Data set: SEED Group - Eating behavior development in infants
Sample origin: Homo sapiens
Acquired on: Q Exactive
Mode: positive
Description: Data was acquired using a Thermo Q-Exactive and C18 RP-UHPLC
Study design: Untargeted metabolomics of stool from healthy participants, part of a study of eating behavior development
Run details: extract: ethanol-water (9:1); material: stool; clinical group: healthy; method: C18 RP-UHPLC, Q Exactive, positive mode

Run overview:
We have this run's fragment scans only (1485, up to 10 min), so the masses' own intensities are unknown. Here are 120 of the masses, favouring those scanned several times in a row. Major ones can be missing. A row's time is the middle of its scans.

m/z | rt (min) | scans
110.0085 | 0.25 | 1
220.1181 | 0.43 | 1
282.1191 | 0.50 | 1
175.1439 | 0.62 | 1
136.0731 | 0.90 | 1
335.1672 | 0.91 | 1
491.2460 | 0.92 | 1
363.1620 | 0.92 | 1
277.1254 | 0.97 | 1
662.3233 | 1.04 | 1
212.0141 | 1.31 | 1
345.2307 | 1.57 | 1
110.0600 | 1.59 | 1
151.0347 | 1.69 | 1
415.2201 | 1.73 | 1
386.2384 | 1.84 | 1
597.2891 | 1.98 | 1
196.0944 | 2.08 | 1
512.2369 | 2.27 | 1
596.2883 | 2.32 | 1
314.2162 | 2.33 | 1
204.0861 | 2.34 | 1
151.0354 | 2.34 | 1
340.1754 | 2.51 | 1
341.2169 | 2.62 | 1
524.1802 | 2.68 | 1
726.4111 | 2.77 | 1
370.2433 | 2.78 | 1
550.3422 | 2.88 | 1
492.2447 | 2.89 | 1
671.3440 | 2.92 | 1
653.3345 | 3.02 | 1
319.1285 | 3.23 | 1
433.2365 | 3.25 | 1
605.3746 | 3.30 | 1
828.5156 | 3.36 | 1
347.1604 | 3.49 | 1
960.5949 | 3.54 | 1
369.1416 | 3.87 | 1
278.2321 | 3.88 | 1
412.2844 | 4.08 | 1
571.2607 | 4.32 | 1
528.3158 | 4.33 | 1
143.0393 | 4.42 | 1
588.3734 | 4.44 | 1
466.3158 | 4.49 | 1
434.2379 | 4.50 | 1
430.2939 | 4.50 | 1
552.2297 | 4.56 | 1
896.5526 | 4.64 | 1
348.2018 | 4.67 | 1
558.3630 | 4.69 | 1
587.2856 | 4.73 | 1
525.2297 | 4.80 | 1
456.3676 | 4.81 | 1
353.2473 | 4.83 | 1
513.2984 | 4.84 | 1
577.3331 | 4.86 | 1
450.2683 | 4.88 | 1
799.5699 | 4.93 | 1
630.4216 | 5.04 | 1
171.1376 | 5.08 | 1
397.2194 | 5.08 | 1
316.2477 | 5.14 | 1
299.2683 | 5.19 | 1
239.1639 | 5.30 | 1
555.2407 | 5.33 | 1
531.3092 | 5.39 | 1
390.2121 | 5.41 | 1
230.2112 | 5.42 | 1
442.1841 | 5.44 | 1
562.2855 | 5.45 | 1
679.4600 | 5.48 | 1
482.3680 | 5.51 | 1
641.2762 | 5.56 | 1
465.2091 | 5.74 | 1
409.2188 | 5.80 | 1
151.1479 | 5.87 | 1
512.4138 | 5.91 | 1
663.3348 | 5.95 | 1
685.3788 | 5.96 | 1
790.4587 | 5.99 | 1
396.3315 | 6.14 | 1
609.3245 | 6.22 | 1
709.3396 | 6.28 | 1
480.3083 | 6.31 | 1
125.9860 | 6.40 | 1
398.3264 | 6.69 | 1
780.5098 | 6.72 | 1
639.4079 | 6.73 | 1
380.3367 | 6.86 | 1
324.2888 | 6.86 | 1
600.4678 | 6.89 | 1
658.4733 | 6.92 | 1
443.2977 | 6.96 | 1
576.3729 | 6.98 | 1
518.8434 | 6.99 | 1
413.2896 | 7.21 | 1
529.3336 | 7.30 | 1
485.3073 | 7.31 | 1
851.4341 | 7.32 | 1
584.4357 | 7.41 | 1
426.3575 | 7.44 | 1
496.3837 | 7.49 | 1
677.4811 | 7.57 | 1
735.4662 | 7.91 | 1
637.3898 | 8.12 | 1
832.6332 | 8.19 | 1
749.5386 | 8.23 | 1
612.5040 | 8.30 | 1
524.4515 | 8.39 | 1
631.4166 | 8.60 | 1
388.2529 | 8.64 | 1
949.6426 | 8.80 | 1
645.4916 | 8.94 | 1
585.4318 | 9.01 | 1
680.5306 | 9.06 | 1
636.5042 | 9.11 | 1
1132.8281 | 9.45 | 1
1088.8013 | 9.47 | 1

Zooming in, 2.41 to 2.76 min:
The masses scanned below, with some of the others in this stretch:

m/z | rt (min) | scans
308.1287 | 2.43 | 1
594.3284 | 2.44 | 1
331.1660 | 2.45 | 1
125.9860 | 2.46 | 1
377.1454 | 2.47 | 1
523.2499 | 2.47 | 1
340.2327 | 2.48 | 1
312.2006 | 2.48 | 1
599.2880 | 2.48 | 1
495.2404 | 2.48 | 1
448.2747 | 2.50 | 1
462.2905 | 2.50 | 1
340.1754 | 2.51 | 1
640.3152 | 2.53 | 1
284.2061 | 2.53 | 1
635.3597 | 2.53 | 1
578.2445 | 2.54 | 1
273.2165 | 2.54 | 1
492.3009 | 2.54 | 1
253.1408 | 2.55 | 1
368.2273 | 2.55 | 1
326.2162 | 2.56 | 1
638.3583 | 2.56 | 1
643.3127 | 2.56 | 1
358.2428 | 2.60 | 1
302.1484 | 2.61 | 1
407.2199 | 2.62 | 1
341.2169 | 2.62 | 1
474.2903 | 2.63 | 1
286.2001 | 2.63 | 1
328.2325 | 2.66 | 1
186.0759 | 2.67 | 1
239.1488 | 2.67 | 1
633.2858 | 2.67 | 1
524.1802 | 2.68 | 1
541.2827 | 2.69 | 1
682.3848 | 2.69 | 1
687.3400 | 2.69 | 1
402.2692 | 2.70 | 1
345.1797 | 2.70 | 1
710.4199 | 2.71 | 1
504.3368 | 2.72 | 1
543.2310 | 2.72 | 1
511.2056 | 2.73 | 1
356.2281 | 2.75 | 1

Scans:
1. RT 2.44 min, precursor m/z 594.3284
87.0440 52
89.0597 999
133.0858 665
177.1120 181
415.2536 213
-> Small ions: 89.0597 C4H9O2+, 87.0440 C4H7O2+. Formula candidates: C31H48NO10+ 0.18.

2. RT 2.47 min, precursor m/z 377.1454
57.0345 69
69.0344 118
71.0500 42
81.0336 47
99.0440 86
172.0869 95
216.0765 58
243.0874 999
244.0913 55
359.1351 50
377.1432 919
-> [M+H]+ of Riboflavin (C17H20N4O6); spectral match. Cc1cc2nc3c(=O)[nH]c(=O)nc-3n(CC(O)C(O)C(O)CO)c2cc1C.
Annotated peaks:
  377.1432 C17H21N4O6+ precursor
  359.1351 C17H19N4O5+
  243.0874 C12H11N4O2+
  216.0765 C11H10N3O2+
  172.0869 C10H10N3+
  99.0440 C5H7O2+
  81.0336 C5H5O+
  71.0500 C4H7O+
  69.0344 C4H5O+

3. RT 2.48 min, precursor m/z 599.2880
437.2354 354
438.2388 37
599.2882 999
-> Ion C24H48NaO15+, likely [M+Na]+ of C24H48O15; structure open. Class: Organooxygen compounds. Another ion of the same compound would help confirm this.
Annotated peaks:
  599.2882 C24H48NaO15+ precursor
  437.2354 C18H38NaO10+

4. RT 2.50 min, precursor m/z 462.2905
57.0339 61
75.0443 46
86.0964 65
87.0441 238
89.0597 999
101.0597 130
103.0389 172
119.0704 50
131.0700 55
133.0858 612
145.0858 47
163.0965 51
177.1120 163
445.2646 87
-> The ion is C19H44NO11+.
Annotated peaks:
  445.2646 C19H41O11+
  177.1120 C8H17O4+
  163.0965 C7H15O4+
  145.0858 C7H13O3+
  131.0700 C6H11O3+
  119.0704 C5H11O3+
  103.0389 C4H7O3+
  101.0597 C5H9O2+
  89.0597 C4H9O2+
  87.0441 C4H7O2+
  75.0443 C3H7O2+
  57.0339 C3H5O+

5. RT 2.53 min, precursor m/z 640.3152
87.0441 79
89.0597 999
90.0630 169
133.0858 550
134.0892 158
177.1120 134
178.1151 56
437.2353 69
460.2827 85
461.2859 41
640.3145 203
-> Ion C26H51NNaO15+, likely [M+Na]+ of C26H51NO15; structure open. Another ion of the same compound would help confirm this.
Annotated peaks:
  640.3145 C26H51NNaO15+ precursor
  437.2353 C18H38NaO10+
  177.1120 C8H17O4+
  89.0597 C4H9O2+
  87.0441 C4H7O2+

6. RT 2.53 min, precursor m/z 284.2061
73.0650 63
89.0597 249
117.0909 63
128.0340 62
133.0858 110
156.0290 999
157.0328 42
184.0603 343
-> Ion C12H30NO6+, likely [M+NH4]+ of C12H26O6; structure open.

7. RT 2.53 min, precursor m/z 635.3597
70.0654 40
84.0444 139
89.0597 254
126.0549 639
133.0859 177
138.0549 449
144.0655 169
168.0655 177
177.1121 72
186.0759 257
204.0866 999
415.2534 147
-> Elutes with scan 5, and the two masses fit one molecule, C26H51NO15, as [M+Na]+ there and [M+NH4]+ here. That would make the ion C26H55N2O15+.
Possible structures for C26H51NO15 [M+NH4]+ (probability):
  CC(=O)NC1C(OCCOCCOCCOCCOCCOCCOCCOCCOCCO)OC(CO)C(O)C1O (in silico) (17%)
  other (83%)
Annotated peaks:
  415.2534 C18H39O10+
  204.0866 C8H14NO5+
  186.0759 C8H12NO4+
  177.1121 C8H17O4+
  168.0655 C8H10NO3+
  144.0655 C6H10NO3+
  138.0549 C7H8NO2+
  126.0549 C6H8NO2+
  89.0597 C4H9O2+
  84.0444 C4H6NO+
  70.0654 C4H8N+

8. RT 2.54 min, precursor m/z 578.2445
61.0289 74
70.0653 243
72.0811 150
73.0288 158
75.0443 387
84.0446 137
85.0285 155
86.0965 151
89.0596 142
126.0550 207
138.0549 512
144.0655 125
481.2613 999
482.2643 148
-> Best ion formula, uncertain: C20H45NNaO14S+. Another ion of the same compound would help confirm this.
Annotated peaks:
  481.2613 C20H42NaO11+
  144.0655 C6H10NO3+
  138.0549 C7H8NO2+
  126.0550 C6H8NO2+
  89.0596 C4H9O2+
  86.0965 C5H12N+
  85.0285 C4H5O2+
  84.0446 C4H6NO+
  75.0443 C3H7O2+
  73.0288 C3H5O2+
  72.0811 C4H10N+
  70.0653 C4H8N+
  61.0289 C2H5O2+

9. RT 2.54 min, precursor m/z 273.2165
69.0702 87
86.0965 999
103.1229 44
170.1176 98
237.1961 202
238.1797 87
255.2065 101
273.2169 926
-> Ion C14H29N2O3+, likely [M+H]+ of C14H28N2O3; structure open. Class: Fatty Acyls.
Possible structures for C14H28N2O3 [M+H]+ (probability):
  NCCCCCNC(=O)CCCCCCCC(=O)O (in silico) (20%)
  other (80%)
Annotated peaks:
  273.2169 C14H29N2O3+ precursor
  255.2065 C14H27N2O2+
  238.1797 C14H24NO2+
  237.1961 C14H25N2O+
  170.1176 C9H16NO2+
  103.1229 C5H15N2+
  86.0965 C5H12N+
  69.0702 C5H9+

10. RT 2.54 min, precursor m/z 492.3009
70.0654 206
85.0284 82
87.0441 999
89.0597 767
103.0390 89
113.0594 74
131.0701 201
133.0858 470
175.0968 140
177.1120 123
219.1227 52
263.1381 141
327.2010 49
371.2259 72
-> Best ion formula, uncertain: C20H46NO12+. Class: Organooxygen compounds.
Annotated peaks:
  371.2259 C16H35O9+
  327.2010 C14H31O8+
  219.1227 C10H19O5+
  177.1120 C8H17O4+
  175.0968 C8H15O4+
  131.0701 C6H11O3+
  113.0594 C6H9O2+
  103.0390 C4H7O3+
  89.0597 C4H9O2+
  87.0441 C4H7O2+
  85.0284 C4H5O2+

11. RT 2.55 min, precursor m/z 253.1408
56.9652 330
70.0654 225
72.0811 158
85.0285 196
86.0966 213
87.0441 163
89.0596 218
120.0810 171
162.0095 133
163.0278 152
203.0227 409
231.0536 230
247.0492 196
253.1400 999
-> Small ions: 120.0810 C8H10N+, 89.0596 C4H9O2+, 87.0441 C4H7O2+, 86.0966 C5H12N+, 85.0285 C4H5O2+, 72.0811 C4H10N+, 70.0654 C4H8N+.

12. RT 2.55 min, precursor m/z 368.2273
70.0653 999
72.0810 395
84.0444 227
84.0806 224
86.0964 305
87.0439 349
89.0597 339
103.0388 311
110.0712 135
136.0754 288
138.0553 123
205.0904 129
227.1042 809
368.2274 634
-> Best ion formula, uncertain: C17H30N5O4+. This scan alone may not settle the call.
Possible structures for C17H29N5O4 [M+H]+ (probability):
  CCC(C)C(NC(=O)C(N)Cc1cnc[nH]1)C(=O)NC(C(=O)O)C(C)C (6%)
  CC(C)CC(N)C(=O)NC(Cc1cnc[nH]1)C(=O)NC(C(=O)O)C(C)C (4%)
  other (90%)
Annotated peaks:
  368.2274 C17H30N5O4+ precursor
  138.0553 C7H8NO2+
  136.0754 C8H10NO+
  110.0712 C5H8N3+
  103.0388 C4H7O3+
  87.0439 C4H7O2+
  86.0964 C5H12N+
  84.0806 C5H10N+
  84.0444 C4H6NO+
  72.0810 C4H10N+
  70.0653 C4H8N+

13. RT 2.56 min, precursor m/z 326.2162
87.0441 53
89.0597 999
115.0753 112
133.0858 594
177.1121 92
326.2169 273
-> Ion C14H32NO7+, likely [M+NH4]+ of C14H28O7; structure open.
Possible structures (probability):
  21-Crown-7, C1COCCOCCOCCOCCOCCOCCO1 as [M+NH4]+ (45%)
  C=COCCOCCOCCOCCOCCOCCO as [M+NH4]+ (12%)
  2-methyl-1,3,6,9,12,15,18-heptaoxacycloicosane, CC1OCCOCCOCCOCCOCCOCCO1 as [M+NH4]+ (7%)
  NCCOCCOCCOCCOCCOCCOCCO as [M+H]+ (3%)
  other (33%)
Annotated peaks:
  326.2169 C14H32NO7+ precursor
  177.1121 C8H17O4+
  115.0753 C6H11O2+
  89.0597 C4H9O2+
  87.0441 C4H7O2+

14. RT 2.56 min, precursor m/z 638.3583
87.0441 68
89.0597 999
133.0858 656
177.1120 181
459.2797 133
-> Ion C26H56NO16+, likely [M+NH4]+ of C26H52O16; structure open. Class: Organooxygen compounds.
Possible structures for C26H52O16 [M+NH4]+ (probability):
  OCCOCCOCCOCCOCCOCCOCCOCCOCCOCCOC1OC(CO)C(O)C(O)C1O (in silico) (18%)
  OCCOCCOCCOCCOCCOCCOCCOCCOCCOCCOCC1OC(O)C(O)C(O)C1O (4%)
  other (78%)
Annotated peaks:
  459.2797 C20H43O11+
  177.1120 C8H17O4+
  89.0597 C4H9O2+
  87.0441 C4H7O2+

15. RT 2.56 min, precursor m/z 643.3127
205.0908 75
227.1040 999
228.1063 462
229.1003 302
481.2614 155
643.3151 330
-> Elutes with scan 14, and together they fit one molecule, C26H52O16, as [M+NH4]+ there and [M+Na]+ here. That would make the ion C26H52NaO16+.
Annotated peaks:
  643.3151 C26H52NaO16+ precursor
  481.2614 C20H42NaO11+
  229.1003 C18H13+

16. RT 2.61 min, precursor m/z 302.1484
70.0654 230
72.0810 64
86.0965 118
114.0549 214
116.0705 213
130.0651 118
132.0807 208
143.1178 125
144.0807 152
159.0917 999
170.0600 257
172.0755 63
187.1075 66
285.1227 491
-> [M+H]+ of C16H19N3O3. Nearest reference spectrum trp-pro, NC(Cc1c[nH]c2ccccc12)C(=O)N1CCCC1C(=O)O; the fit is partial, so an isomer is as likely. Belongs to Carboxylic acids and derivatives.
Annotated peaks:
  285.1227 C16H17N2O3+
  170.0600 C11H8NO+
  159.0917 C10H11N2+
  144.0807 C10H10N+
  132.0807 C9H10N+

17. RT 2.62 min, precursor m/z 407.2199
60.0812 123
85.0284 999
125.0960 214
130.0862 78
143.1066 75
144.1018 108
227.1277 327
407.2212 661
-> Ion C18H35N2O6S+, likely [M+H]+ of C18H34N2O6S; structure open.
Possible structures for C18H34N2O6S [M+H]+ (probability):
  CCCCCC(CC(=O)OC(CC(=O)[O-])C[N+](C)(C)C)SCC(N)C(=O)O (in silico) (19%)
  other (81%)
Annotated peaks:
  407.2212 C18H35N2O6S+ precursor
  227.1277 C12H19O4+
  144.1018 C7H14NO2+
  143.1066 C8H15O2+
  130.0862 C6H12NO2+
  125.0960 C8H13O+
  85.0284 C4H5O2+
  60.0812 C3H10N+

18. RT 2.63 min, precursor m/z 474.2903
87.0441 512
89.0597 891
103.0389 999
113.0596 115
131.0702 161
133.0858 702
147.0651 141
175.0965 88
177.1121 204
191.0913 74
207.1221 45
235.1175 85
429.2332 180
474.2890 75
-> Ion C20H44NO11+, likely [M+NH4]+ of C20H40O11; structure open.
Possible structures for C20H40O11 [M+NH4]+ (probability):
  CCOC(=O)COCCOCCOCCOCCOCCOCCOCCOCCO (in silico) (19%)
  other (81%)
Annotated peaks:
  474.2890 C20H44NO11+ precursor
  429.2332 C18H37O11+
  235.1175 C10H19O6+
  207.1221 C9H19O5+
  191.0913 C8H15O5+
  177.1121 C8H17O4+
  175.0965 C8H15O4+
  147.0651 C6H11O4+
  131.0702 C6H11O3+
  113.0596 C6H9O2+
  103.0389 C4H7O3+
  89.0597 C4H9O2+
  87.0441 C4H7O2+

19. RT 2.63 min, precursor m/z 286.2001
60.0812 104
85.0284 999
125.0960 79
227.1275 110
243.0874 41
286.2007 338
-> The ion is C15H28NO4+. Class: Fatty Acyls.
Annotated peaks:
  286.2007 C15H28NO4+ precursor
  227.1275 C12H19O4+
  125.0960 C8H13O+
  85.0284 C4H5O2+
  60.0812 C3H10N+

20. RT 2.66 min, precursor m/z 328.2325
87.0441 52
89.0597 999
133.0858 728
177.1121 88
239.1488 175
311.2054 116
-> Ion C14H34NO7+, likely [M+NH4]+ of C14H30O7; structure open. Class: Organooxygen compounds.
Possible structures for C14H30O7 [M+NH4]+ (probability):
  CCOCCOCCOCCOCCOCCOCCO (48%)
  CCC(O)COCCOCCOCCOCCOCCO (3%)
  other (49%)
Annotated peaks:
  311.2054 C14H31O7+
  239.1488 C10H23O6+
  177.1121 C8H17O4+
  89.0597 C4H9O2+
  87.0441 C4H7O2+

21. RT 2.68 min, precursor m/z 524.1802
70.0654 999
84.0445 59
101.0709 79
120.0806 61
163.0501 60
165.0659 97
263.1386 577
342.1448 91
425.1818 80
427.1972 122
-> Ion C22H30N5O8S+, likely [M+NH4]+ of C22H26N4O8S; structure open. Class: Carboxylic acids and derivatives.
Annotated peaks:
  427.1972 C22H27N4O5+
  425.1818 C22H25N4O5+
  263.1386 C14H19N2O3+
  165.0659 C8H9N2O2+
  163.0501 C8H7N2O2+
  120.0806 C8H10N+
  101.0709 C4H9N2O+
  84.0445 C4H6NO+
  70.0654 C4H8N+

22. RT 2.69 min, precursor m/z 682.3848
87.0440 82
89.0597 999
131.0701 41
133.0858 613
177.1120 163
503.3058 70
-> Ion C28H60NO17+, likely [M+NH4]+ of C28H56O17; structure open. Class: Organooxygen compounds.
Possible structures for C28H56O17 [M+NH4]+ (probability):
  OCCOCCOCCOCCOCCOCCOCCOCCOCCOCCOCCOC1OC(CO)C(O)C(O)C1O (in silico) (16%)
  other (84%)
Annotated peaks:
  503.3058 C22H47O12+
  177.1120 C8H17O4+
  131.0701 C6H11O3+
  89.0597 C4H9O2+
  87.0440 C4H7O2+

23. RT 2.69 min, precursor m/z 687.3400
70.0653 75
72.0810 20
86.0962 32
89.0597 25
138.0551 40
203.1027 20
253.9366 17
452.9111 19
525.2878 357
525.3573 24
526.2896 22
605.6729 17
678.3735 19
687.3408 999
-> Appears at about the same time as scan 22, and the two masses fit one molecule, C28H56O17, as [M+NH4]+ there and [M+Na]+ here. Without that clue: Precursor loses C6H10O5 to 525.2878. Small ions: 138.0551 C7H8NO2+, 89.0597 C4H9O2+, 86.0962 C5H12N+, 72.0810 C4H10N+, 70.0653 C4H8N+.

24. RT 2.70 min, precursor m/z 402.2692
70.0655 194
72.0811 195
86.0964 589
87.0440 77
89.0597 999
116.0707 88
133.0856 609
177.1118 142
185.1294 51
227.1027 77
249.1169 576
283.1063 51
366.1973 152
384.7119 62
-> The ion is C17H40NO9+. Class: Organooxygen compounds. This scan alone may not settle the call.
Annotated peaks:
  177.1118 C8H17O4+
  89.0597 C4H9O2+
  87.0440 C4H7O2+

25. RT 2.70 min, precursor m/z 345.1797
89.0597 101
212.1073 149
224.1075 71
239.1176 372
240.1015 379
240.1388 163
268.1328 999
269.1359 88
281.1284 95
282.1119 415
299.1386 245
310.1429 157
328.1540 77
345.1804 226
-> The ion is C19H25N2O4+.
Annotated peaks:
  345.1804 C19H25N2O4+ precursor
  328.1540 C19H22NO4+
  310.1429 C19H20NO3+
  299.1386 C17H19N2O3+
  282.1119 C17H16NO3+
  281.1284 C17H17N2O2+
  268.1328 C17H18NO2+
  240.1388 C16H18NO+
  240.1015 C15H14NO2+
  239.1176 C15H15N2O+
  224.1075 C15H14NO+
  212.1073 C14H14NO+

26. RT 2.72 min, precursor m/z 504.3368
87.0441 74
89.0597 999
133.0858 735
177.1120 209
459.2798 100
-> [M+NH4]+ of C22H46O11; best candidate, uncertain: CCOCCOCCOCCOCCOCCOCCOCCOCCOCCOCCO. Class: Organooxygen compounds.
Possible structures for C22H46O11 [M+NH4]+ (probability):
  CCOCCOCCOCCOCCOCCOCCOCCOCCOCCOCCO (64%)
  OCCOCCOCCOCCOCCCCOCCOCCOCCOCCOCCO (3%)
  other (33%)
Annotated peaks:
  459.2798 C20H43O11+
  177.1120 C8H17O4+
  89.0597 C4H9O2+
  87.0441 C4H7O2+

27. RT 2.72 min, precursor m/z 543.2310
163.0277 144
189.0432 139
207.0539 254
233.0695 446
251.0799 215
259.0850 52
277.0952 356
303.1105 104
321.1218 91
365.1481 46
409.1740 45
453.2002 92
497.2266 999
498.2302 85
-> Best ion formula, uncertain: C26H36N2NaO9+. Another ion of the same compound would help confirm this.
Annotated peaks:
  497.2266 C25H34N2NaO7+
  365.1481 C19H22N2NaO4+
  321.1218 C17H18N2NaO3+
  303.1105 C17H16N2NaO2+
  277.0952 C15H14N2NaO2+
  259.0850 C15H12N2NaO+
  251.0799 C13H12N2NaO2+
  233.0695 C13H10N2NaO+
  189.0432 C11H6N2Na+

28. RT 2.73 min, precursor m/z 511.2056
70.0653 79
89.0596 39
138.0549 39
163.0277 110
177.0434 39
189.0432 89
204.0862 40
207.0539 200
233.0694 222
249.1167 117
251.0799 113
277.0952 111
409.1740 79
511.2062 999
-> Small ions: 138.0549 C7H8NO2+, 89.0596 C4H9O2+, 70.0653 C4H8N+.

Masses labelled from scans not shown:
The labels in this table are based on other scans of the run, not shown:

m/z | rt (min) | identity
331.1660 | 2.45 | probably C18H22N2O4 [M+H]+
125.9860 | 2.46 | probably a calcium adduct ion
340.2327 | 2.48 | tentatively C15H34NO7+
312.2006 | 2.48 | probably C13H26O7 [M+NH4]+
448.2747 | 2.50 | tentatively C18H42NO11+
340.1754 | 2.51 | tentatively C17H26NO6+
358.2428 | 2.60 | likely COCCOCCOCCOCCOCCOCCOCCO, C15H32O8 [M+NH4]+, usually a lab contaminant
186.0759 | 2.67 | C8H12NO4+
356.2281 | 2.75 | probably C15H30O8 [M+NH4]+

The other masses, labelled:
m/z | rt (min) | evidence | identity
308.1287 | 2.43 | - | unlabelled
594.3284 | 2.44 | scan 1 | unlabelled
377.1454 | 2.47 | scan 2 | putatively Riboflavin, C17H20N4O6 [M+H]+
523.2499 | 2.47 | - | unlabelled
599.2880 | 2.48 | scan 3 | probably C24H48O15 [M+Na]+, in a PEG-type series, so probably a contaminant
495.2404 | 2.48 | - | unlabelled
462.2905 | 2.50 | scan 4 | C19H44NO11+, in a PEG-type series, so probably a contaminant
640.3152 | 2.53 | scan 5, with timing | probably [M+Na]+ of the molecule that gives 635.3597 (C26H51NO15)
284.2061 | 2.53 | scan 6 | probably C12H26O6 [M+NH4]+
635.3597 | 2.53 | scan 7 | probably C26H51NO15 [M+NH4]+
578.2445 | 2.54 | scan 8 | tentatively C20H45NNaO14S+
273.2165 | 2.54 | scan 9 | probably C14H28N2O3 [M+H]+
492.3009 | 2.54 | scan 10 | tentatively C20H46NO12+
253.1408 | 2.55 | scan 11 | unlabelled
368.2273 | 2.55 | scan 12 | tentatively C17H30N5O4+
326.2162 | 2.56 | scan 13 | probably C14H28O7 [M+NH4]+
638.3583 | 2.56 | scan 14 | probably C26H52O16 [M+NH4]+
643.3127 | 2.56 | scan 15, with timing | probably [M+Na]+ of the molecule that gives 638.3583 (C26H52O16)
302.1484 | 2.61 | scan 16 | tentatively trp-pro or an isomer, C16H19N3O3 [M+H]+
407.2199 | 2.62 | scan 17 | probably C18H34N2O6S [M+H]+
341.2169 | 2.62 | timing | probably [M+H]+ of the molecule that gives 358.2428 (likely COCCOCCOCCOCCOCCOCCOCCO), usually a lab contaminant
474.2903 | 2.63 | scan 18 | probably C20H40O11 [M+NH4]+
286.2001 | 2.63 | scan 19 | C15H28NO4+
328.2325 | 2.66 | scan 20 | probably C14H30O7 [M+NH4]+
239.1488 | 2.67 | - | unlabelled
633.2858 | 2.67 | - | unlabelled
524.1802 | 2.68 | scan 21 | probably C22H26N4O8S [M+NH4]+
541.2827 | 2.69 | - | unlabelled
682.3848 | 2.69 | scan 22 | probably C28H56O17 [M+NH4]+
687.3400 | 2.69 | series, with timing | probably [M+Na]+ of the molecule that gives 682.3848 (C28H56O17)
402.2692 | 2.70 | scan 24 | probably C17H40NO9+, in a PEG-type series, so probably a contaminant
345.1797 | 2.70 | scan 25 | C19H25N2O4+
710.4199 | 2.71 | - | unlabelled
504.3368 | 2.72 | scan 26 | tentatively CCOCCOCCOCCOCCOCCOCCOCCOCCOCCOCCO, C22H46O11 [M+NH4]+, usually a lab contaminant
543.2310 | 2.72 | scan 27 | tentatively C26H36N2NaO9+
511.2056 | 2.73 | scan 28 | unlabelled

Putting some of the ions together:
- At 2.53 min, 2 masses probably come from one molecule, C26H51NO15: 635.3597 [M+NH4]+ and 640.3152 [M+Na]+.
- At 2.56 min, 2 masses probably come from one molecule, C26H52O16: 638.3583 [M+NH4]+ and 643.3127 [M+Na]+.
- At 2.60 min, 2 masses probably come from one molecule, likely COCCOCCOCCOCCOCCOCCOCCO (C15H32O8), usually a lab contaminant: 358.2428 [M+NH4]+ and 341.2169 [M+H]+.
- At 2.69 min, 2 masses probably come from one molecule, C28H56O17: 682.3848 [M+NH4]+ and 687.3400 [M+Na]+.